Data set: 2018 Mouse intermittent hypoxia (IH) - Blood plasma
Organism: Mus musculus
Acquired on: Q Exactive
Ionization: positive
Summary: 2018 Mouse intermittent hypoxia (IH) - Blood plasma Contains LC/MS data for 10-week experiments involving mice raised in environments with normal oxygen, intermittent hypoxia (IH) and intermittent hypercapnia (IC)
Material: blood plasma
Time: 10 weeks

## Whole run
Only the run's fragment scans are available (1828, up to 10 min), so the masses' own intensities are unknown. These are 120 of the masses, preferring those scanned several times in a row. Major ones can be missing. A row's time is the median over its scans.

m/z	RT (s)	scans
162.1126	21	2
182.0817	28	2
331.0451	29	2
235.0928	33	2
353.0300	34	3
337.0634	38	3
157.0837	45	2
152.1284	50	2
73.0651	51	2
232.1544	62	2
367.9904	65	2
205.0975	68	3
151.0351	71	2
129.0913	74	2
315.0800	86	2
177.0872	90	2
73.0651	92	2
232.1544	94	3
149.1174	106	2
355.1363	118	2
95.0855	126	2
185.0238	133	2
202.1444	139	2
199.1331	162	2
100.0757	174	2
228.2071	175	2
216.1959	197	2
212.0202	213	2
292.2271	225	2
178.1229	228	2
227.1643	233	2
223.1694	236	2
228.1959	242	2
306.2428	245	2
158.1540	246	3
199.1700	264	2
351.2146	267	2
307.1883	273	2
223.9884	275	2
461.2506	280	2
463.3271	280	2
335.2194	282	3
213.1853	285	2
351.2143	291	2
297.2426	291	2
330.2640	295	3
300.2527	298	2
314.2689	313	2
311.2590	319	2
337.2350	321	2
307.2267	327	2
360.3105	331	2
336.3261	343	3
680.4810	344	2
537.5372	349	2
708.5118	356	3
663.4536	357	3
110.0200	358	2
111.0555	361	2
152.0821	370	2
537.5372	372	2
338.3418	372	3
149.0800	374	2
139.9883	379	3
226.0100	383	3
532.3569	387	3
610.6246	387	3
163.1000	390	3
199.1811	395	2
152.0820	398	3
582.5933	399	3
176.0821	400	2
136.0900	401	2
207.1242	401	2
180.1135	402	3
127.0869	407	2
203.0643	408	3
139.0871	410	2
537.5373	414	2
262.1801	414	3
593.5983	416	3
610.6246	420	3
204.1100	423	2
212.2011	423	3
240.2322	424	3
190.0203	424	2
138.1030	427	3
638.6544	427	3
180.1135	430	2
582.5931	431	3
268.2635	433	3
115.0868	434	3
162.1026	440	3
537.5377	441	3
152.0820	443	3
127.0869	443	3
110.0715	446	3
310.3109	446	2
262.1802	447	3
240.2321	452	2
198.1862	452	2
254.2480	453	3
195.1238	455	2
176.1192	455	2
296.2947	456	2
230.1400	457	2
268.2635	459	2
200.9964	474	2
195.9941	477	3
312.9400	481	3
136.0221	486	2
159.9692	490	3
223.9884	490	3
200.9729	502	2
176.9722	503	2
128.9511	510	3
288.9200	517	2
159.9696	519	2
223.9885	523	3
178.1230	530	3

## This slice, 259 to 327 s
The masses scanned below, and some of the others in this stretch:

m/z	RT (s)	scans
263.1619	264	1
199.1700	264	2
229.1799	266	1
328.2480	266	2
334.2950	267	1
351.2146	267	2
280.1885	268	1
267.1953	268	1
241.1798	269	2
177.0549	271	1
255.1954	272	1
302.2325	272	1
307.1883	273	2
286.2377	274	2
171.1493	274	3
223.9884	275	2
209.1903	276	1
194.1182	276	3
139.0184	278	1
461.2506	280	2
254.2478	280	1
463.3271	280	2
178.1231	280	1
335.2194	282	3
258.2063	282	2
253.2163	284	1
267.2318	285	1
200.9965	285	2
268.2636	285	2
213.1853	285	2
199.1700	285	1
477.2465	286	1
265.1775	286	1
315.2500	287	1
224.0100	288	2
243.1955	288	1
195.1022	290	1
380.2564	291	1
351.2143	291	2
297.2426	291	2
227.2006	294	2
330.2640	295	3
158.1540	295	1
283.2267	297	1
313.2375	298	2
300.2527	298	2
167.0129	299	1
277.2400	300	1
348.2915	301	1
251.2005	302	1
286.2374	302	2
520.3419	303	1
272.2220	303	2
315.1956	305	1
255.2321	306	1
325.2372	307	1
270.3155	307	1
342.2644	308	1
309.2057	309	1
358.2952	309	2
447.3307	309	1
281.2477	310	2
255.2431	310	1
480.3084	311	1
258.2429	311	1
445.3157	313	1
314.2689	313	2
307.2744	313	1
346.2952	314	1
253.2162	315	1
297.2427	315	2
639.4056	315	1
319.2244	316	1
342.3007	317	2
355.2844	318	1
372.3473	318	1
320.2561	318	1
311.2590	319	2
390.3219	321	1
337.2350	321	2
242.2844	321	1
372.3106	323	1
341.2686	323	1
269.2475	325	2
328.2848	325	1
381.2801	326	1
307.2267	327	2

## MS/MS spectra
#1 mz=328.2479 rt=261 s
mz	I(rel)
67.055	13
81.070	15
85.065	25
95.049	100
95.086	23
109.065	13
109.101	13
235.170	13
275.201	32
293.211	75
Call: The ion is C18H34NO4+.
Peak assignments: 67.055 C5H7+; 81.070 C6H9+; 85.065 C5H9O+; 95.049 C6H7O+; 95.086 C7H11+; 109.065 C7H9O+; 109.101 C8H13+; 235.170 C15H23O2+; 275.201 C18H27O2+ (loss of 2 H2O + NH3); 293.211 C18H29O3+ (loss of H2O + NH3)

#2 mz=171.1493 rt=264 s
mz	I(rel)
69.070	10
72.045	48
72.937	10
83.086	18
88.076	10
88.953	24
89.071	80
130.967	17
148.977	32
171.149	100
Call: The ion is C9H19N2O+.
Possible structures for C9H18N2O [M+H]+ (probability): 3-Cyclohexyl-1,1-dimethylurea, CN(C)C(=O)NC1CCCCC1 (0.38); other (0.62)
Peak assignments: 69.070 C5H9+; 72.045 C3H6NO+ (loss of C6H13N); 83.086 C6H11+ (loss of C3H8N2O); 88.076 C4H10NO+ (loss of C5H9N); 89.071 C3H9N2O+ (loss of C6H10); 171.149 precursor

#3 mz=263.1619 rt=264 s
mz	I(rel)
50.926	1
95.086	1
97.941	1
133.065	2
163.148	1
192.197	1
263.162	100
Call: The ion is C14H24NaO3+. This ion alone may not settle the call.
Peak assignments: 95.086 C7H11+; 133.065 C9H9O+; 163.148 C12H19+; 263.162 precursor

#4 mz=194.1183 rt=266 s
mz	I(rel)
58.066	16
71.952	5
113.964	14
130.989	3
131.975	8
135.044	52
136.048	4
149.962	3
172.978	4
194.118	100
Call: The ion is C11H16NO2+.
Possible structures for C11H16NO2 [M]+ (probability): (4-carboxyphenyl)methyl-trimethylazanium, C[N+](C)(C)Cc1ccc(C(=O)O)cc1 (0.22); (3-carboxyphenyl)methyl-trimethylazanium, C[N+](C)(C)Cc1cccc(C(=O)O)c1 (0.06); other (0.72)
Peak assignments: 58.066 C3H8N+; 135.044 C8H7O2+ (loss of C3H9N); 194.118 precursor

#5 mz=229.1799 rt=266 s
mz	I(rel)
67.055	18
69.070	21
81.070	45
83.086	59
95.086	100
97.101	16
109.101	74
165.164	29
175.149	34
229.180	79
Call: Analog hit: Dodecanedioic acid | O=C(O)CCCCCCCCCCC(=O)O | [M+H-H2O]+ | delta +16.0313 | +CH4. Ion formula C13H25O3+. The link is tentative.
Peak assignments: 67.055 C5H7+; 69.070 C5H9+; 81.070 C6H9+; 83.086 C6H11+; 95.086 C7H11+; 97.101 C7H13+; 109.101 C8H13+; 165.164 C12H21+ (loss of CH2O2 + H2O); 175.149 C13H19+ (loss of 3 H2O); 229.180 precursor

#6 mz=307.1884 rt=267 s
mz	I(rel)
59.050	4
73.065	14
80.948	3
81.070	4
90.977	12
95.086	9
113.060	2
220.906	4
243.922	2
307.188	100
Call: The ion is C16H28NaO4+. This ion alone may not settle the call.
Peak assignments: 59.050 C3H7O+; 73.065 C4H9O+; 81.070 C6H9+; 95.086 C7H11+; 113.060 C6H9O2+; 307.188 precursor

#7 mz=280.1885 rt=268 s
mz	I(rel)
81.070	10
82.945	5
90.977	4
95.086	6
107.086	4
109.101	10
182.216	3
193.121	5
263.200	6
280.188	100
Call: The ion is C14H27NNaO3+. This ion alone may not settle the call.
Peak assignments: 81.070 C6H9+; 95.086 C7H11+; 107.086 C8H11+; 109.101 C8H13+; 193.121 C10H18NaO2+ (loss of C4H9NO); 280.188 precursor

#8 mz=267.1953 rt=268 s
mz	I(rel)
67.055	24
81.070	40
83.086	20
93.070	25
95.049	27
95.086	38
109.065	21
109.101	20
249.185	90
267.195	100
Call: The ion is C16H27O3+.
Peak assignments: 67.055 C5H7+; 81.070 C6H9+; 83.086 C6H11+; 93.070 C7H9+; 95.049 C6H7O+; 95.086 C7H11+; 109.065 C7H9O+; 109.101 C8H13+; 249.185 C16H25O2+ (loss of H2O); 267.195 precursor

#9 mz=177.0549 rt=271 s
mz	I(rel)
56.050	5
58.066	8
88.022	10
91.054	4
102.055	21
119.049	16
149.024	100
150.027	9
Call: The ion is C10H9O3+. Possibly formed in the source.
Peak assignments: 119.049 C8H7O+ (loss of C2H2O2); 149.024 C8H5O3+ (loss of C2H4)

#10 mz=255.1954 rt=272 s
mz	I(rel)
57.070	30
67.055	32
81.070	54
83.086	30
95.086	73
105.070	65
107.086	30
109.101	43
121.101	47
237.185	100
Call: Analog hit: 8-hydroxy-8-(3-octyloxiran-2-yl)octanoic acid | CCCCCCCCC1OC1C(O)CCCCCCC(=O)O | [M+H-H2O]+ | delta -42.0470 | -C3H6. Ion formula C15H27O3+. The formula is firmer than the structure.
Peak assignments: 57.070 C4H9+; 67.055 C5H7+; 81.070 C6H9+; 83.086 C6H11+; 95.086 C7H11+; 105.070 C8H9+; 107.086 C8H11+; 109.101 C8H13+; 121.101 C9H13+; 237.185 C15H25O2+ (loss of H2O)

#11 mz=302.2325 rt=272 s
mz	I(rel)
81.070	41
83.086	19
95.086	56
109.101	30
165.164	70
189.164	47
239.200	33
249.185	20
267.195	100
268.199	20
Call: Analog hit: Nephrosteranic acid | CCCCCCCCCCCC1OC(=O)C(C)C1C(=O)O | [M+NH4]+ | delta -14.0157 | -CH2. Likely C16H28O4, observed as [M+NH4]+. The formula is firmer than the structure.
Peak assignments: 81.070 C6H9+; 83.086 C6H11+; 95.086 C7H11+; 109.101 C8H13+; 165.164 C12H21+; 189.164 C14H21+; 239.200 C15H27O2+ (loss of CH5NO2); 249.185 C16H25O2+ (loss of 2 H2O + NH3); 267.195 C16H27O3+ (loss of H2O + NH3)

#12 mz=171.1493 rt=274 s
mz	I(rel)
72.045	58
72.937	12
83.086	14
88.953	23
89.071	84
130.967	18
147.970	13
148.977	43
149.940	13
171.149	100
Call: The ion is C9H19N2O+.
Possible structures for C9H18N2O [M+H]+ (probability): 3-Cyclohexyl-1,1-dimethylurea, CN(C)C(=O)NC1CCCCC1 (0.38); other (0.62)
Peak assignments: 72.045 C3H6NO+ (loss of C6H13N); 83.086 C6H11+ (loss of C3H8N2O); 89.071 C3H9N2O+ (loss of C6H10); 171.149 precursor

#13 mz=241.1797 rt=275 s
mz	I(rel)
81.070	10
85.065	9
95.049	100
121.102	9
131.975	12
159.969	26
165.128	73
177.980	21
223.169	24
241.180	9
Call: The ion is C14H25O3+.
Peak assignments: 81.070 C6H9+; 85.065 C5H9O+; 95.049 C6H7O+; 121.102 C9H13+; 165.128 C11H17O+ (loss of C3H8O2); 223.169 C14H23O2+ (loss of H2O); 241.180 precursor

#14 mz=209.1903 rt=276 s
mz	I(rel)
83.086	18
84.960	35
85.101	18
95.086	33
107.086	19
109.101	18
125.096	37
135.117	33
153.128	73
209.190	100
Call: The ion is C14H25O+.
Possible structures for C14H26O2 [M+H-H2O]+ (probability): 2,4,7,9-Tetramethyl-5-decyne-4,7-diol, CC(C)CC(C)(O)C#CC(C)(O)CC(C)C (0.28); other (0.72)
Peak assignments: 83.086 C6H11+; 85.101 C6H13+; 95.086 C7H11+; 107.086 C8H11+; 109.101 C8H13+; 125.096 C8H13O+ (loss of C6H12); 135.117 C10H15+ (loss of C4H10O); 153.128 C10H17O+ (loss of C4H8); 209.190 precursor

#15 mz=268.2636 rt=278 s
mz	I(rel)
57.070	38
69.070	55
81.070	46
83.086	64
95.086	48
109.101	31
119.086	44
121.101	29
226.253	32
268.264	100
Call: The ion is C17H34NO+.
Peak assignments: 57.070 C4H9+; 69.070 C5H9+; 81.070 C6H9+; 83.086 C6H11+; 95.086 C7H11+; 109.101 C8H13+; 119.086 C9H11+; 121.101 C9H13+; 226.253 C15H32N+ (loss of C2H2O); 268.264 precursor

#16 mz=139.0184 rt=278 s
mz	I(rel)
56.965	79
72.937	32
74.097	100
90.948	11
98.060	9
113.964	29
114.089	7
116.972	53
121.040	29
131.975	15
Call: No confident formula. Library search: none.

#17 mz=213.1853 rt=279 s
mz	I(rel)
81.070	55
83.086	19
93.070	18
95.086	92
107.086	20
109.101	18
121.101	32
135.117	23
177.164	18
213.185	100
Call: Likely formula C13H24O2 ([M+H]+, ion C13H25O2+).
Peak assignments: 81.070 C6H9+; 83.086 C6H11+; 93.070 C7H9+; 95.086 C7H11+; 107.086 C8H11+; 109.101 C8H13+; 135.117 C10H15+; 177.164 C13H21+ (loss of 2 H2O); 213.185 precursor

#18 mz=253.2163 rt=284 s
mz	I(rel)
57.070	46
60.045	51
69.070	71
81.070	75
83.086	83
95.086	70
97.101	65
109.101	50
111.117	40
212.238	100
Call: The ion is C16H29O2+.
Peak assignments: 57.070 C4H9+; 69.070 C5H9+; 81.070 C6H9+; 83.086 C6H11+; 95.086 C7H11+; 97.101 C7H13+; 109.101 C8H13+; 111.117 C8H15+

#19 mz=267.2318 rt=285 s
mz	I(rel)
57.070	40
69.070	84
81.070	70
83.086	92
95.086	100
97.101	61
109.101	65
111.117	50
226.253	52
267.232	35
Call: The ion is C17H31O2+.
Peak assignments: 57.070 C4H9+; 69.070 C5H9+; 81.070 C6H9+; 83.086 C6H11+; 95.086 C7H11+; 97.101 C7H13+; 109.101 C8H13+; 111.117 C8H15+; 267.232 precursor

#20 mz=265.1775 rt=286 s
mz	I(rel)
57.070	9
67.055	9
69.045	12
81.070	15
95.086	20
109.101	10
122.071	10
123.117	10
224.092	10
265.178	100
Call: The ion is C14H26NaO3+. This ion alone may not settle the call.
Peak assignments: 57.070 C4H9+; 67.055 C5H7+; 81.070 C6H9+; 95.086 C7H11+; 109.101 C8H13+; 123.117 C9H15+; 265.178 precursor

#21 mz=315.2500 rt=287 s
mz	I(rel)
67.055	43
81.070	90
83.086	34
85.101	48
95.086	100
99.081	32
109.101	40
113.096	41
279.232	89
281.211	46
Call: Low-mass fragments fit 113.096 C7H13O+, 109.101 C8H13+, 99.081 C6H11O+, 95.086 C7H11+, 85.101 C6H13+, 83.086 C6H11+, 81.070 C6H9+, 67.055 C5H7+. No confident formula. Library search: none.

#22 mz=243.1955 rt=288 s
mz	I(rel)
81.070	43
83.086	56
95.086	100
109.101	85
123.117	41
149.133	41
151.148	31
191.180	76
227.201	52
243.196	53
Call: The ion is C14H27O3+.
Peak assignments: 81.070 C6H9+; 83.086 C6H11+; 95.086 C7H11+; 109.101 C8H13+; 123.117 C9H15+; 149.133 C11H17+; 151.148 C11H19+ (loss of C3H8O3); 243.196 precursor

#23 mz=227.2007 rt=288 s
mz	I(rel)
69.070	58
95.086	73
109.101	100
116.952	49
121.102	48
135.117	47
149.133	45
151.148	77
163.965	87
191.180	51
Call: Likely formula C14H26O2 ([M+H]+, ion C14H27O2+).
Peak assignments: 69.070 C5H9+; 95.086 C7H11+; 109.101 C8H13+; 121.102 C9H13+; 149.133 C11H17+; 151.148 C11H19+ (loss of C3H8O2); 191.180 C14H23+ (loss of 2 H2O)

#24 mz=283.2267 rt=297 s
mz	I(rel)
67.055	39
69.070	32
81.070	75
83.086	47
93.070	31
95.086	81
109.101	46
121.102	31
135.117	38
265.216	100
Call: The ion is C17H31O3+.
Peak assignments: 67.055 C5H7+; 69.070 C5H9+; 81.070 C6H9+; 83.086 C6H11+; 93.070 C7H9+; 95.086 C7H11+; 109.101 C8H13+; 121.102 C9H13+; 135.117 C10H15+; 265.216 C17H29O2+ (loss of H2O)

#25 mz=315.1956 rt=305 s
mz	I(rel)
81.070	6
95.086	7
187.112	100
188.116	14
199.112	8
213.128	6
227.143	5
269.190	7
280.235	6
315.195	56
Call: Formula C20H26O3, ion [M+H]+. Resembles 1,4a-dimethyl-9-oxo-7-propan-2-yl-3,4,10,10a-tetrahydro-2H-phenanthrene-1-carboxylic acid (CC(C)c1ccc2c(c1)C(=O)CC1C(C)(C(=O)O)CCCC21C) but not peak for peak; possibly an isomer. Class: Prenol lipids.
Peak assignments: 187.112 C13H15O+; 199.112 C14H15O+; 213.128 C15H17O+; 227.143 C16H19O+ (loss of C4H8O2); 269.190 C19H25O+ (loss of CH2O2); 315.195 precursor

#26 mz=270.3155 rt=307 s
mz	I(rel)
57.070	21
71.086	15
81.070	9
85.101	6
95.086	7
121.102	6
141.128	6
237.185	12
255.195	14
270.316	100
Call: Tentative composition C18H40N+. Possibly formed in the source.

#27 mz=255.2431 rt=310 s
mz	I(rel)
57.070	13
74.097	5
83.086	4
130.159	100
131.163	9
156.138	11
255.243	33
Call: Likely formula C15H30N2O ([M+H]+, ion C15H31N2O+). Likely class: Organic carbonic acids and derivatives.
Possible structures for C15H30N2O [M+H]+ (probability): 1,1-dibutyl-3-cyclohexylurea, CCCCN(CCCC)C(=O)NC1CCCCC1 (0.32); 3-cyclohexyl-1,1-bis(2-methylpropyl)urea, CC(C)CN(CC(C)C)C(=O)NC1CCCCC1 (0.17); other (0.51)
Peak assignments: 57.070 C4H9+; 74.097 C4H12N+; 130.159 C8H20N+; 156.138 C9H18NO+ (loss of C6H13N); 255.243 precursor

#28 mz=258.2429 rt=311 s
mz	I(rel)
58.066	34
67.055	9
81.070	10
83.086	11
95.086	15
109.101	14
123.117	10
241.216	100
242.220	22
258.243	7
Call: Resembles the [M+H]+ spectrum of Heptadecanoyl Ethanolamide (CCCCCCCCCCCCCCCCC(=O)NCCO, m/z 314.3054); the precursor differs by -C4H8. So [M+H]+ of C15H31NO2. The link is tentative.
Peak assignments: 67.055 C5H7+; 81.070 C6H9+; 83.086 C6H11+; 95.086 C7H11+; 109.101 C8H13+; 123.117 C9H15+; 241.216 C15H29O2+ (loss of NH3); 258.243 precursor

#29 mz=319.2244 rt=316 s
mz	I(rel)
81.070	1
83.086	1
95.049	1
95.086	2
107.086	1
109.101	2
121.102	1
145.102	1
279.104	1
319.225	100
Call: The ion is C18H32NaO3+. This ion alone may not settle the call.
Peak assignments: 81.070 C6H9+; 83.086 C6H11+; 95.049 C6H7O+; 95.086 C7H11+; 107.086 C8H11+; 109.101 C8H13+; 121.102 C9H13+; 145.102 C11H13+; 319.225 precursor

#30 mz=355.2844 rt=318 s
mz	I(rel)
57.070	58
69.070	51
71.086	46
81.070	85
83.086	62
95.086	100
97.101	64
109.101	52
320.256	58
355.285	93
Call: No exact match. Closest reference: MG 16:1 ([M+H]+ 329.2686), shifted by +26.0157 (+C2H2). Formula C21H38O4, [M+H]+. Probably C2H2 more (two carbons and a double bond); the site is not known. The link is tentative.
Peak assignments: 57.070 C4H9+; 69.070 C5H9+; 71.086 C5H11+; 81.070 C6H9+; 83.086 C6H11+; 95.086 C7H11+; 97.101 C7H13+; 109.101 C8H13+; 355.285 precursor

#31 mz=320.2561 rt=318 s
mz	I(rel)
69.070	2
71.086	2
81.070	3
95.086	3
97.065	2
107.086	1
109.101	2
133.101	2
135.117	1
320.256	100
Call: The ion is C18H35NNaO2+. This ion alone may not settle the call.
Peak assignments: 69.070 C5H9+; 71.086 C5H11+; 81.070 C6H9+; 95.086 C7H11+; 97.065 C6H9O+; 107.086 C8H11+; 109.101 C8H13+; 133.101 C10H13+; 135.117 C10H15+; 320.256 precursor

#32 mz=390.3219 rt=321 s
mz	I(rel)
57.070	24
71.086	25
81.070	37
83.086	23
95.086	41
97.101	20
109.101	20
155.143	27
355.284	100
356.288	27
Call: A weak lead: MG 18:1;O, C21H40O5, [M+NH4]+.
Peak assignments: 57.070 C4H9+; 71.086 C5H11+; 81.070 C6H9+; 83.086 C6H11+; 95.086 C7H11+; 97.101 C7H13+; 109.101 C8H13+; 155.143 C10H19O+; 355.284 C21H39O4+ (loss of H2O + NH3)

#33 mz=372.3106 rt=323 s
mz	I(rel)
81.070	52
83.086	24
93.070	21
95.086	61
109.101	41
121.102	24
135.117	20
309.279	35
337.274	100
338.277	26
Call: The ion is C21H42NO4+.
Peak assignments: 81.070 C6H9+; 83.086 C6H11+; 93.070 C7H9+; 95.086 C7H11+; 109.101 C8H13+; 121.102 C9H13+; 135.117 C10H15+; 309.279 C20H37O2+ (loss of CH5NO2); 337.274 C21H37O3+ (loss of H2O + NH3)

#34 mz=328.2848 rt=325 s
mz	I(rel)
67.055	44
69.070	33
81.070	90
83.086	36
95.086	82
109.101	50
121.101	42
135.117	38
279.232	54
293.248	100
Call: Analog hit: Protolichesterinic acid | C=C1C(=O)OC(CCCCCCCCCCCCC)C1C(=O)O | [M+NH4]+ | delta -13.9793 | +H2 -O. That gives C19H34O3 ([M+NH4]+). Treat the relationship as a lead only.
Peak assignments: 67.055 C5H7+; 69.070 C5H9+; 81.070 C6H9+; 83.086 C6H11+; 95.086 C7H11+; 109.101 C8H13+; 121.101 C9H13+; 135.117 C10H15+; 279.232 C18H31O2+; 293.248 C19H33O2+ (loss of H2O + NH3)

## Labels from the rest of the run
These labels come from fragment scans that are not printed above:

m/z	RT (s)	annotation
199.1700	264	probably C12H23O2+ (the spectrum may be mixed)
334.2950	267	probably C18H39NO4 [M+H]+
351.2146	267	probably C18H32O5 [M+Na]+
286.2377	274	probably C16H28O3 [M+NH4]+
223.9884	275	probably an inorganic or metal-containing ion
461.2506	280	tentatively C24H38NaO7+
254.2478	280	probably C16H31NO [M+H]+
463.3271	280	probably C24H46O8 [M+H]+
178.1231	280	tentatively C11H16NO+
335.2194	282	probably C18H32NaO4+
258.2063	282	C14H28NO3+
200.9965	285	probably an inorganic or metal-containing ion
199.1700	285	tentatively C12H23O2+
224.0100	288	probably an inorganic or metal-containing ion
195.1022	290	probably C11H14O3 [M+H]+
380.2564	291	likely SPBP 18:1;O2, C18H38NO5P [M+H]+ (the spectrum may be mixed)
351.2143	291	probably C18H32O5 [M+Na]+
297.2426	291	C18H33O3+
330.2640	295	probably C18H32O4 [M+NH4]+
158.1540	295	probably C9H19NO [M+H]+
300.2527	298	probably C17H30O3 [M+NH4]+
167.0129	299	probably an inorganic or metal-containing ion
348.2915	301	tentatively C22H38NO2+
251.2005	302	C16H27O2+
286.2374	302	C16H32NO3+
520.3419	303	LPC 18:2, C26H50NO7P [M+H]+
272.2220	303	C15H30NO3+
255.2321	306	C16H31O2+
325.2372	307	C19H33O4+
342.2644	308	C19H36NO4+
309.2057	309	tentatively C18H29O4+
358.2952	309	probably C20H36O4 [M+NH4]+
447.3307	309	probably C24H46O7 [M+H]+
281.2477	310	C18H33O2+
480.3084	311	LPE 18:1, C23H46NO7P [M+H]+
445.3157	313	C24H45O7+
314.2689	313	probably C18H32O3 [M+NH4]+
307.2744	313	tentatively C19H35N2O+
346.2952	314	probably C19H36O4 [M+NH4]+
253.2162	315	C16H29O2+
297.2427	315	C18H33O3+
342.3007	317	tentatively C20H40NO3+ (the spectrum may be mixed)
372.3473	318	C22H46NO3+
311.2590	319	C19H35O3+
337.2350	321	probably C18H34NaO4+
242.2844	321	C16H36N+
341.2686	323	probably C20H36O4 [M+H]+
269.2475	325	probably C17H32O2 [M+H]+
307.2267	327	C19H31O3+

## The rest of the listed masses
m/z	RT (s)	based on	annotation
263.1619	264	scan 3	probably C14H24NaO3+
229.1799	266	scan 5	C13H25O3+
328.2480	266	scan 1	C18H34NO4+
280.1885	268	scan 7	probably C14H27NNaO3+
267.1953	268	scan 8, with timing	probably [M+H-H2O]+ of the molecule that gives 302.2325 (C16H28O4)
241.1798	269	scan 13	C14H25O3+
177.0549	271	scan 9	probably C10H9O3+
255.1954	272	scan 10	C15H27O3+
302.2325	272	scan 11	probably C16H28O4 [M+NH4]+
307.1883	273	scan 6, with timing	probably [M+Na]+ of the molecule that gives 302.2325 (C16H28O4)
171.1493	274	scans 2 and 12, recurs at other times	C9H19N2O+ (perhaps background, or a peak's tail)
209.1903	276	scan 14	C14H25O+
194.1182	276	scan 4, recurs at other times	C11H16NO2+ (perhaps background, or a peak's tail)
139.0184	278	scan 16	unknown
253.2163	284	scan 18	C16H29O2+
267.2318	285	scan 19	C17H31O2+
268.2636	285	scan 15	C17H34NO+
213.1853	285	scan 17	probably C13H24O2 [M+H]+
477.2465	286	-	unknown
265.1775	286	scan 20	probably C14H26NaO3+
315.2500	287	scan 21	unknown
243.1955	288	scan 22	C14H27O3+
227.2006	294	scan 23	probably C14H26O2 [M+H]+
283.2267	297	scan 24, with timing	probably [M+H]+ of the molecule that gives 300.2527 (C17H30O3)
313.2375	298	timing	probably [M+H]+ of the molecule that gives 330.2640 (C18H32O4)
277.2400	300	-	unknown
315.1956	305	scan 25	tentatively 1,4a-dimethyl-9-oxo-7-propan-2-yl-3,4,10,10a-tetrahydro-2H-phenanthrene-1-carboxylic acid or an isomer, C20H26O3 [M+H]+
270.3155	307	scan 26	tentatively C18H40N+
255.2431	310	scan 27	probably C15H30N2O [M+H]+
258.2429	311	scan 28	probably C15H31NO2 [M+H]+
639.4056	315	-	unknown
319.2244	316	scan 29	probably C18H32NaO3+
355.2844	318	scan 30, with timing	probably [M+H-H2O]+ of the molecule that gives 390.3219 (tentatively MG 18:1;O)
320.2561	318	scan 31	probably C18H35NNaO2+
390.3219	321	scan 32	tentatively MG 18:1;O, C21H40O5 [M+NH4]+
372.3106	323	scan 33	C21H42NO4+
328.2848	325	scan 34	probably C19H34O3 [M+NH4]+
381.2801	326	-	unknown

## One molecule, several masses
- At 272 s, 3 masses probably come from one molecule, C16H28O4: 302.2325 [M+NH4]+, 307.1883 [M+Na]+ and 267.1953 [M+H-H2O]+.
- At 295 s, 2 masses probably come from one molecule, C18H32O4: 330.2640 [M+NH4]+ and 313.2375 [M+H]+.
- At 298 s, 2 masses probably come from one molecule, C17H30O3: 300.2527 [M+NH4]+ and 283.2267 [M+H]+.
- At 321 s, 2 masses probably come from one molecule, tentatively MG 18:1;O (C21H40O5): 390.3219 [M+NH4]+ and 355.2844 [M+H-H2O]+.